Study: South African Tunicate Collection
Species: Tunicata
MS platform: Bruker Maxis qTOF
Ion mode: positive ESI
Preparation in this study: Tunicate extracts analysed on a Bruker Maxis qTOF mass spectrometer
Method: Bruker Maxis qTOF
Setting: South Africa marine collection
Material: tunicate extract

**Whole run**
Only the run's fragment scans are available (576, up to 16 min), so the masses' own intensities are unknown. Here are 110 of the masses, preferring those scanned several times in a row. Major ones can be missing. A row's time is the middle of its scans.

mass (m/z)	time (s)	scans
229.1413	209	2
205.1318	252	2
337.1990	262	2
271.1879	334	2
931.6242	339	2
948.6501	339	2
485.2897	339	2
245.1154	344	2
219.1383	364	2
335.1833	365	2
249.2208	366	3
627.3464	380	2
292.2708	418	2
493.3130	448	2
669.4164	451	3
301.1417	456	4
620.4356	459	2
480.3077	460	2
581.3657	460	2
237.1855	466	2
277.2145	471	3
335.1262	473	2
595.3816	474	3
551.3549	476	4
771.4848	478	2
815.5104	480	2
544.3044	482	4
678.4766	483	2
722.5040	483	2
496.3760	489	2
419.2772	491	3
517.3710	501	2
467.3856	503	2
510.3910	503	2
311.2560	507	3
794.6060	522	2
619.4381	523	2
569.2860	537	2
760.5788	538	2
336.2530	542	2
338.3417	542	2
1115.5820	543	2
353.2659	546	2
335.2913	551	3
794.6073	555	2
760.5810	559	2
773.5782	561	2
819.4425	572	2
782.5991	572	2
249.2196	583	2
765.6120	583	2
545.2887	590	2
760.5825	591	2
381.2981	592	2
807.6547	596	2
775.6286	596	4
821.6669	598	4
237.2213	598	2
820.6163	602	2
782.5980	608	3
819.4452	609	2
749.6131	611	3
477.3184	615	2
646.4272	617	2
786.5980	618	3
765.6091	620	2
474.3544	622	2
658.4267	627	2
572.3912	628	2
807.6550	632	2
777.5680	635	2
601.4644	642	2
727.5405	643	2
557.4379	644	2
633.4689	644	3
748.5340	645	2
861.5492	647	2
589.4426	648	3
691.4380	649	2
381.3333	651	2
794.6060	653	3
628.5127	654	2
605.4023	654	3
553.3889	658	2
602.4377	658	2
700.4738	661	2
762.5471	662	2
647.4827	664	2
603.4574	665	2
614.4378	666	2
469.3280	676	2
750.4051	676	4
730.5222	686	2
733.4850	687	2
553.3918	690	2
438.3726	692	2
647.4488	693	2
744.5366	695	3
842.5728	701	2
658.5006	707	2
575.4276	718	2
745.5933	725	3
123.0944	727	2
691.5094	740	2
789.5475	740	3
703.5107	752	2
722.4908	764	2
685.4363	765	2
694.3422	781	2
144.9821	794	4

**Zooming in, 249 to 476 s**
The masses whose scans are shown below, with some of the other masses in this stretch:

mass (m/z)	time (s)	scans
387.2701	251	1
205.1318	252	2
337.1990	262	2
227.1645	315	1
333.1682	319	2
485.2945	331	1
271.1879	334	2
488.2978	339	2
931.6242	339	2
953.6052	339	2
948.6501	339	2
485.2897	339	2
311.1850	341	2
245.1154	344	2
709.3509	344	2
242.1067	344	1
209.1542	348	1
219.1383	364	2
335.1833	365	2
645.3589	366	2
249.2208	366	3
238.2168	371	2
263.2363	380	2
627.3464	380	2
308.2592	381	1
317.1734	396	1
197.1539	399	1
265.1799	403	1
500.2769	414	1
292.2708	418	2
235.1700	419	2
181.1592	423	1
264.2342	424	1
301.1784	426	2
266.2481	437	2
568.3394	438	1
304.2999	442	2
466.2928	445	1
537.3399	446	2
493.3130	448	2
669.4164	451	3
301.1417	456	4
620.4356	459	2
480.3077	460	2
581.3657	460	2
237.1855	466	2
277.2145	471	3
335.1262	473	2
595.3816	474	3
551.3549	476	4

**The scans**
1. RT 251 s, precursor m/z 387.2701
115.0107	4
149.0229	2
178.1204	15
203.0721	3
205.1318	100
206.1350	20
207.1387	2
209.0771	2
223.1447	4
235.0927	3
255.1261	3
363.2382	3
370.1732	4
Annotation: The ion is C20H36N4NaO2+. (p = 0.98).
Peak assignments: 205.1318 C10H18N2NaO+; 178.1204 C9H17NNaO+

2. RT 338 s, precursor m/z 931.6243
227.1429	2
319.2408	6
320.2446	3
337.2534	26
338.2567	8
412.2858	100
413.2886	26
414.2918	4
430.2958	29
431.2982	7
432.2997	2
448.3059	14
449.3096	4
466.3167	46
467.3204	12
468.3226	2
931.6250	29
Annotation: The ion is C52H87N2O12+. (p = 1.00). Class: Steroids and steroid derivatives.
Peak assignments: 931.6250 C52H87N2O12+ (precursor); 466.3167 C26H44NO6+; 448.3059 C26H42NO5+; 430.2958 C26H40NO4+; 412.2858 C26H38NO3+; 337.2534 C24H33O+

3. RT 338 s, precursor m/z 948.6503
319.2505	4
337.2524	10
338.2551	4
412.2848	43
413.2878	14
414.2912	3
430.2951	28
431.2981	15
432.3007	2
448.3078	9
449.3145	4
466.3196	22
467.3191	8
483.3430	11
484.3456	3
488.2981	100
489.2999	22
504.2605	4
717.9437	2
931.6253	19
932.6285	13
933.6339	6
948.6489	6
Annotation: [2M+NH4]+ of C26H43NO6; a weak lead is glycocholic acid, CC(CCC(=O)NCC(=O)O)C1CCC2C3C(O)CC4CC(O)CCC4(C)C3CC(O)C12C or something close to it. This ion alone may not settle the call. (p = 0.54).
Peak assignments: 948.6489 C52H90N3O12+ (precursor); 932.6285 C51H86N3O12+; 931.6253 C52H87N2O12+; 483.3430 C26H47N2O6+; 448.3078 C26H42NO5+; 337.2524 C24H33O+

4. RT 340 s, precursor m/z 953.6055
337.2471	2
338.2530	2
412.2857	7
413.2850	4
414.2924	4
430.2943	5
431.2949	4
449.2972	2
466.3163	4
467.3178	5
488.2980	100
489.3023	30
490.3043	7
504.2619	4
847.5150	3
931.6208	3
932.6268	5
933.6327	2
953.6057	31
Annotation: Comes out with scan 3, and together they fit one molecule, C26H43NO6, as [2M+NH4]+ there and [2M+Na]+ here. That would make the ion C52H86N2NaO12+.

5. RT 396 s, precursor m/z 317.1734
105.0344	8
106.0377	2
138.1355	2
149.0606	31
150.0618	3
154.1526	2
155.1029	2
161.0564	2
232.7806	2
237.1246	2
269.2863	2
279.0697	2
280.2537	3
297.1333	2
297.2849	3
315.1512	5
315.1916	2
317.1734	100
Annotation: The ion is C17H26NaO4+. This ion alone may not settle the call. (p = 0.93).
Peak assignments: 317.1734 C17H26NaO4+ (precursor); 161.0564 C8H10NaO2+; 149.0606 C9H9O2+; 105.0344 C7H5O+

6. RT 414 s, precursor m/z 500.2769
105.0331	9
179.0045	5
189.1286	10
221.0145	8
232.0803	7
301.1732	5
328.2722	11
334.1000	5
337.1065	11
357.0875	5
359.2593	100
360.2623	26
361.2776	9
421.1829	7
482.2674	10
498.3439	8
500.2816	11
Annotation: [M+H]+ of LPE 20:5, C25H42NO7P (rule-based lipid annotation). Double-bond position and branching are not determined.
Peak assignments: 500.2816 C25H43NO7P+ (precursor); 482.2674 C25H41NO6P+; 359.2593 C23H35O3+; 189.1286 C13H17O+; 105.0331 C7H5O+

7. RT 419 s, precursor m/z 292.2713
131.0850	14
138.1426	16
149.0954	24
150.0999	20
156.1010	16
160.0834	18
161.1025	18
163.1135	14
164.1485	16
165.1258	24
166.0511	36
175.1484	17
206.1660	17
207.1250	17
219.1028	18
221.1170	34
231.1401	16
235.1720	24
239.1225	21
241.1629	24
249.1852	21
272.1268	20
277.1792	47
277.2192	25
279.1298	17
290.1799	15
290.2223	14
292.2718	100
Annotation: Ion formula probably C20H35O+. The selected precursor is its M+1 isotope peak.

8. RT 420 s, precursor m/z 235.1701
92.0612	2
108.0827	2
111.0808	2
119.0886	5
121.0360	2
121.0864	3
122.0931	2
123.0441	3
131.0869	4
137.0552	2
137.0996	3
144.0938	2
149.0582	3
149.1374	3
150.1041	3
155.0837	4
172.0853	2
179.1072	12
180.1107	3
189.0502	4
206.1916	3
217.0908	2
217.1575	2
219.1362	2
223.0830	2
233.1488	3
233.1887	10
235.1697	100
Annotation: Ion formula probably C15H23O2+.

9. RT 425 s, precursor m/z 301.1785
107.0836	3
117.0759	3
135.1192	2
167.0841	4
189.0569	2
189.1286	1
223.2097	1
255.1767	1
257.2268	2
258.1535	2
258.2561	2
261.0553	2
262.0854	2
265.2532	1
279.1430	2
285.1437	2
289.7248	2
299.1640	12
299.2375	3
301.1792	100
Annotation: Ion formula probably C19H25O3+. A better scan would help confirm this.

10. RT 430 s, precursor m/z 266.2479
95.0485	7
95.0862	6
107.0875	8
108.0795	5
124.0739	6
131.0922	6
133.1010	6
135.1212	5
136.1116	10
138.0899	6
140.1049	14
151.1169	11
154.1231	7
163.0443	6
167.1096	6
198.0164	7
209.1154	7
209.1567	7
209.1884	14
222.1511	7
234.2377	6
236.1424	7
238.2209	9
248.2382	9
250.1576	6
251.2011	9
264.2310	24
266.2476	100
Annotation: The ion is C17H32NO+.

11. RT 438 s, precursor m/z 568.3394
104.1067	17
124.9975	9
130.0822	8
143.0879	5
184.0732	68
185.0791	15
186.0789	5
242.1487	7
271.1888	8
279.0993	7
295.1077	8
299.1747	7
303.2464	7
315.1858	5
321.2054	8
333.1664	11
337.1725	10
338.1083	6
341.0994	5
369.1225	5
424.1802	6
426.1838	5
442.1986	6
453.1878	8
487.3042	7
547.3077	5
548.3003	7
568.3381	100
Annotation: LPC 22:6, C30H50NO7P, [M+H]+; lysophosphatidylcholine by its class-specific fragments.
Peak assignments: 568.3381 C30H51NO7P+ (precursor); 442.1986 C21H33NO7P+; 321.2054 C19H29O4+; 295.1077 C15H20O4P+; 279.0993 C11H20O6P+; 271.1888 C15H27O4+; 184.0732 C5H15NO4P+; 104.1067 C5H14NO+

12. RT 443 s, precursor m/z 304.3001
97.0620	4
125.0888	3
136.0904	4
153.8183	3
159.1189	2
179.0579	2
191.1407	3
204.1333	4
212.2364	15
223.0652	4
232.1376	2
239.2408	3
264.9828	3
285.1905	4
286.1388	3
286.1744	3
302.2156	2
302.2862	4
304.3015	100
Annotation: The ion is C21H38N+.

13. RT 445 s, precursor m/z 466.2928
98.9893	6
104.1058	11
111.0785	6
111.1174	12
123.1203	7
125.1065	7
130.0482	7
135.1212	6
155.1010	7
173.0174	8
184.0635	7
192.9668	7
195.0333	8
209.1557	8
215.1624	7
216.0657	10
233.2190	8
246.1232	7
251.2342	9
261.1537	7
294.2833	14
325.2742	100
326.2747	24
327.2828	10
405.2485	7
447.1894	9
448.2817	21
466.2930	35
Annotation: [M+H]+ of LPE 17:1, C22H44NO7P (rule-based lipid annotation).
Peak assignments: 466.2930 C22H45NO7P+ (precursor); 448.2817 C22H43NO6P+; 325.2742 C20H37O3+; 209.1557 C13H21O2+; 111.1174 C8H15+

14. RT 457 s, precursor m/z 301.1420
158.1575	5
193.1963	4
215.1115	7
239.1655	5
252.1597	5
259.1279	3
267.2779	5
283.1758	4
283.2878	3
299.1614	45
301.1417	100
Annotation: Ion formula probably C16H22NaO4+. A better scan would help confirm this.

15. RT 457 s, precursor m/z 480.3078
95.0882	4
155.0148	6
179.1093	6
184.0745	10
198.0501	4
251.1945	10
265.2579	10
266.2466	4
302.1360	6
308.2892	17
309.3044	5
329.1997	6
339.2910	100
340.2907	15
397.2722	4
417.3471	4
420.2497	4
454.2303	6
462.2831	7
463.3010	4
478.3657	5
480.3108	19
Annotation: The ion is C23H47NO7P+. (p = 1.00). Class: Glycerophospholipids.
Peak assignments: 480.3108 C23H47NO7P+ (precursor); 420.2497 C20H39NO6P+; 339.2910 C21H39O3+; 302.1360 C10H25NO7P+; 266.2466 C17H32NO+; 184.0745 C5H15NO4P+

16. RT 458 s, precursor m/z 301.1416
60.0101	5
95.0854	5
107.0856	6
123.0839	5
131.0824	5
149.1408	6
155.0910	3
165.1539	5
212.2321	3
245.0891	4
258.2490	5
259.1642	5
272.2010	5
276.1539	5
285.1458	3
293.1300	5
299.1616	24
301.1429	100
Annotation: Ion formula probably C16H22NaO4+. A better scan would help confirm this.

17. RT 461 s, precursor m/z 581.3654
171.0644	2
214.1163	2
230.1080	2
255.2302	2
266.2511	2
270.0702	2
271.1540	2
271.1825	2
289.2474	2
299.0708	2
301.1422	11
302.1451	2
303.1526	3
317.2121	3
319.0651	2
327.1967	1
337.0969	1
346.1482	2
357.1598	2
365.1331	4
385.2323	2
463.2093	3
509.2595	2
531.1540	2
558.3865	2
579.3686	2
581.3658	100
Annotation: The ion is C30H54NaO9+. This ion alone may not settle the call.

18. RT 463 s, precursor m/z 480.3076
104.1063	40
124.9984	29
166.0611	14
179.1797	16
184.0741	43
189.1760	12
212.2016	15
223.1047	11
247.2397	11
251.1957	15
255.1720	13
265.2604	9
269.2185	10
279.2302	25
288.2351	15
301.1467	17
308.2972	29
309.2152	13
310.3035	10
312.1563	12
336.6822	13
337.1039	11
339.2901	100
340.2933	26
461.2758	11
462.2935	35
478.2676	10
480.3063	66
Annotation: The ion is C23H47NO7P+. (p = 0.98). Class: Glycerophospholipids.
Peak assignments: 480.3063 C23H47NO7P+ (precursor); 339.2901 C21H39O3+; 312.1563 C12H27NO6P+; 308.2972 C20H38NO+; 279.2302 C18H31O2+; 255.1720 C11H28O4P+; 212.2016 C13H26NO+; 184.0741 C5H15NO4P+; 179.1797 C13H23+; 104.1063 C5H14NO+

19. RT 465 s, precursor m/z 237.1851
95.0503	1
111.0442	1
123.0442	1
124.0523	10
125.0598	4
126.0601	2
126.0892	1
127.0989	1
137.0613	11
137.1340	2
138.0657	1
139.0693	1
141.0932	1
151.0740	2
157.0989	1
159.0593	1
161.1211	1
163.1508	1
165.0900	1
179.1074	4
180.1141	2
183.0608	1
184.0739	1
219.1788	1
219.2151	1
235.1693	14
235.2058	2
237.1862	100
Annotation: Ion C15H25O2+, likely [M+H]+ of C15H24O2; structure open. (p = 0.74).
Peak assignments: 237.1862 C15H25O2+ (precursor); 179.1074 C11H15O2+; 165.0900 C10H13O2+; 137.1340 C10H17+; 137.0613 C8H9O2+; 125.0598 C7H9O2+; 123.0442 C7H7O2+; 111.0442 C6H7O2+; 95.0503 C6H7O+
Possible structures for C15H24O2 [M+H]+ (probability): CCCCCCCCCc1cc(=O)cc(C)o1 (in silico) 0.05; 4-methyl-6-nonylpyran-2-one, CCCCCCCCCc1cc(C)cc(=O)o1 0.05; none of these 0.90

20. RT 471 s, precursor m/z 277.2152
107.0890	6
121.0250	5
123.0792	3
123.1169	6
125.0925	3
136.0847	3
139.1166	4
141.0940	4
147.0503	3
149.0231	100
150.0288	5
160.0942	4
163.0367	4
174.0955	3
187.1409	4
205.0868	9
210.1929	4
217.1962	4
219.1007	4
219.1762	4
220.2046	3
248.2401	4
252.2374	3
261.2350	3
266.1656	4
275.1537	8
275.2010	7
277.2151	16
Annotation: Ion formula probably C18H29O2+. This spectrum alone may not be enough to confirm it. Much of the strong signal is not assigned to this ion.

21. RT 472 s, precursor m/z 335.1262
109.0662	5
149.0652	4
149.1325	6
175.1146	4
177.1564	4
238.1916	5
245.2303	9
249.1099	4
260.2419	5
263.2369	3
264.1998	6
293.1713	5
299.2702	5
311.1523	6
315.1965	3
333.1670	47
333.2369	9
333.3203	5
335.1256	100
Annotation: Fragments with one fitting formula: 149.1325 C11H17+, 109.0662 C7H9O+. No confident formula. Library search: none.

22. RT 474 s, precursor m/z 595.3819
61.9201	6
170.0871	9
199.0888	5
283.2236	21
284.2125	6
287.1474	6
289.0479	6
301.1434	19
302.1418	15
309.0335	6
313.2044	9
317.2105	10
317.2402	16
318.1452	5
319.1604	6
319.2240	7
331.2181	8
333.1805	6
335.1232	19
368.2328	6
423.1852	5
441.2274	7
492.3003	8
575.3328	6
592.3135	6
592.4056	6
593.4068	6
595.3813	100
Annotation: Ion formula probably C31H56NaO9+. This ion alone may not settle the call.

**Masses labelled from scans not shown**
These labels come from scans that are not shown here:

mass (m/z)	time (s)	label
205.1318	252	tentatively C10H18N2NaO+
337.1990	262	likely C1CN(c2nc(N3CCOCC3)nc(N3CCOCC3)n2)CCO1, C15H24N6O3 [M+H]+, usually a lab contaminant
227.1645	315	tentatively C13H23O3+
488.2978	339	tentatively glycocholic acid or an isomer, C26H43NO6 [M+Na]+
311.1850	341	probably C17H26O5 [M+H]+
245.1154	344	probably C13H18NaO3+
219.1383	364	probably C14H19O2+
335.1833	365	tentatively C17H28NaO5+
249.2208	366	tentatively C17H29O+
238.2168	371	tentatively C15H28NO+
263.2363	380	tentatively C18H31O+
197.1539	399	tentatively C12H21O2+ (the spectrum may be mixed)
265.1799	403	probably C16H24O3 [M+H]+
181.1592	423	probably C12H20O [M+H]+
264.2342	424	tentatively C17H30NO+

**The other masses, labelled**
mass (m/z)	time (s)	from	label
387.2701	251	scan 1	C20H36N4NaO2+
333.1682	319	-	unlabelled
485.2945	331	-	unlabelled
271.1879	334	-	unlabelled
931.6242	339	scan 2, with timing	probably [2M+H]+ of the molecule that gives 488.2978 (tentatively glycocholic acid or an isomer)
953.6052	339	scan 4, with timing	probably [2M+Na]+ of the molecule that gives 488.2978 (tentatively glycocholic acid or an isomer)
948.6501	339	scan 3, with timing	probably [2M+NH4]+ of the molecule that gives 488.2978 (tentatively glycocholic acid or an isomer)
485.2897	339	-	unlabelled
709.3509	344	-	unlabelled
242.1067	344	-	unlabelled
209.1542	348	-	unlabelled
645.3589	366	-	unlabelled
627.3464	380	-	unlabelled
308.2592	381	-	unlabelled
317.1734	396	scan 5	probably C17H26NaO4+
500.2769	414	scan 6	LPE 20:5, C25H42NO7P [M+H]+
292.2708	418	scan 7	perhaps an isotope peak of C20H35O+
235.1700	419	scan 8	tentatively C15H23O2+
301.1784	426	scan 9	tentatively C19H25O3+
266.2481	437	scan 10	probably C17H32NO+
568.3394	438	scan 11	LPC 22:6, C30H50NO7P [M+H]+
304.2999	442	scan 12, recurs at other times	probably C21H38N+ (perhaps background, or a peak's tail)
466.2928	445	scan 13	LPE 17:1, C22H44NO7P [M+H]+
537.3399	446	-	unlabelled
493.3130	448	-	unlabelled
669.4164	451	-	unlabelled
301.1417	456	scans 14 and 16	tentatively C16H22NaO4+
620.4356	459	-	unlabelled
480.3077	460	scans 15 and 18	C23H47NO7P+
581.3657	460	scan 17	probably C30H54NaO9+
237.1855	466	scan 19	probably C15H24O2 [M+H]+
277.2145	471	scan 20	tentatively C18H29O2+ (the spectrum may be mixed)
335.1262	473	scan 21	unlabelled
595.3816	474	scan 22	tentatively C31H56NaO9+, in a PEG-type series, so probably a contaminant
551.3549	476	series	probably a PEG-type polymer or detergent, in a series 44.026 Da apart in neutral mass

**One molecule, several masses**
- At 339 s, 4 masses probably come from one molecule, tentatively glycocholic acid or an isomer (C26H43NO6): 488.2978 [M+Na]+, 931.6242 [2M+H]+, 953.6052 [2M+Na]+ and 948.6501 [2M+NH4]+.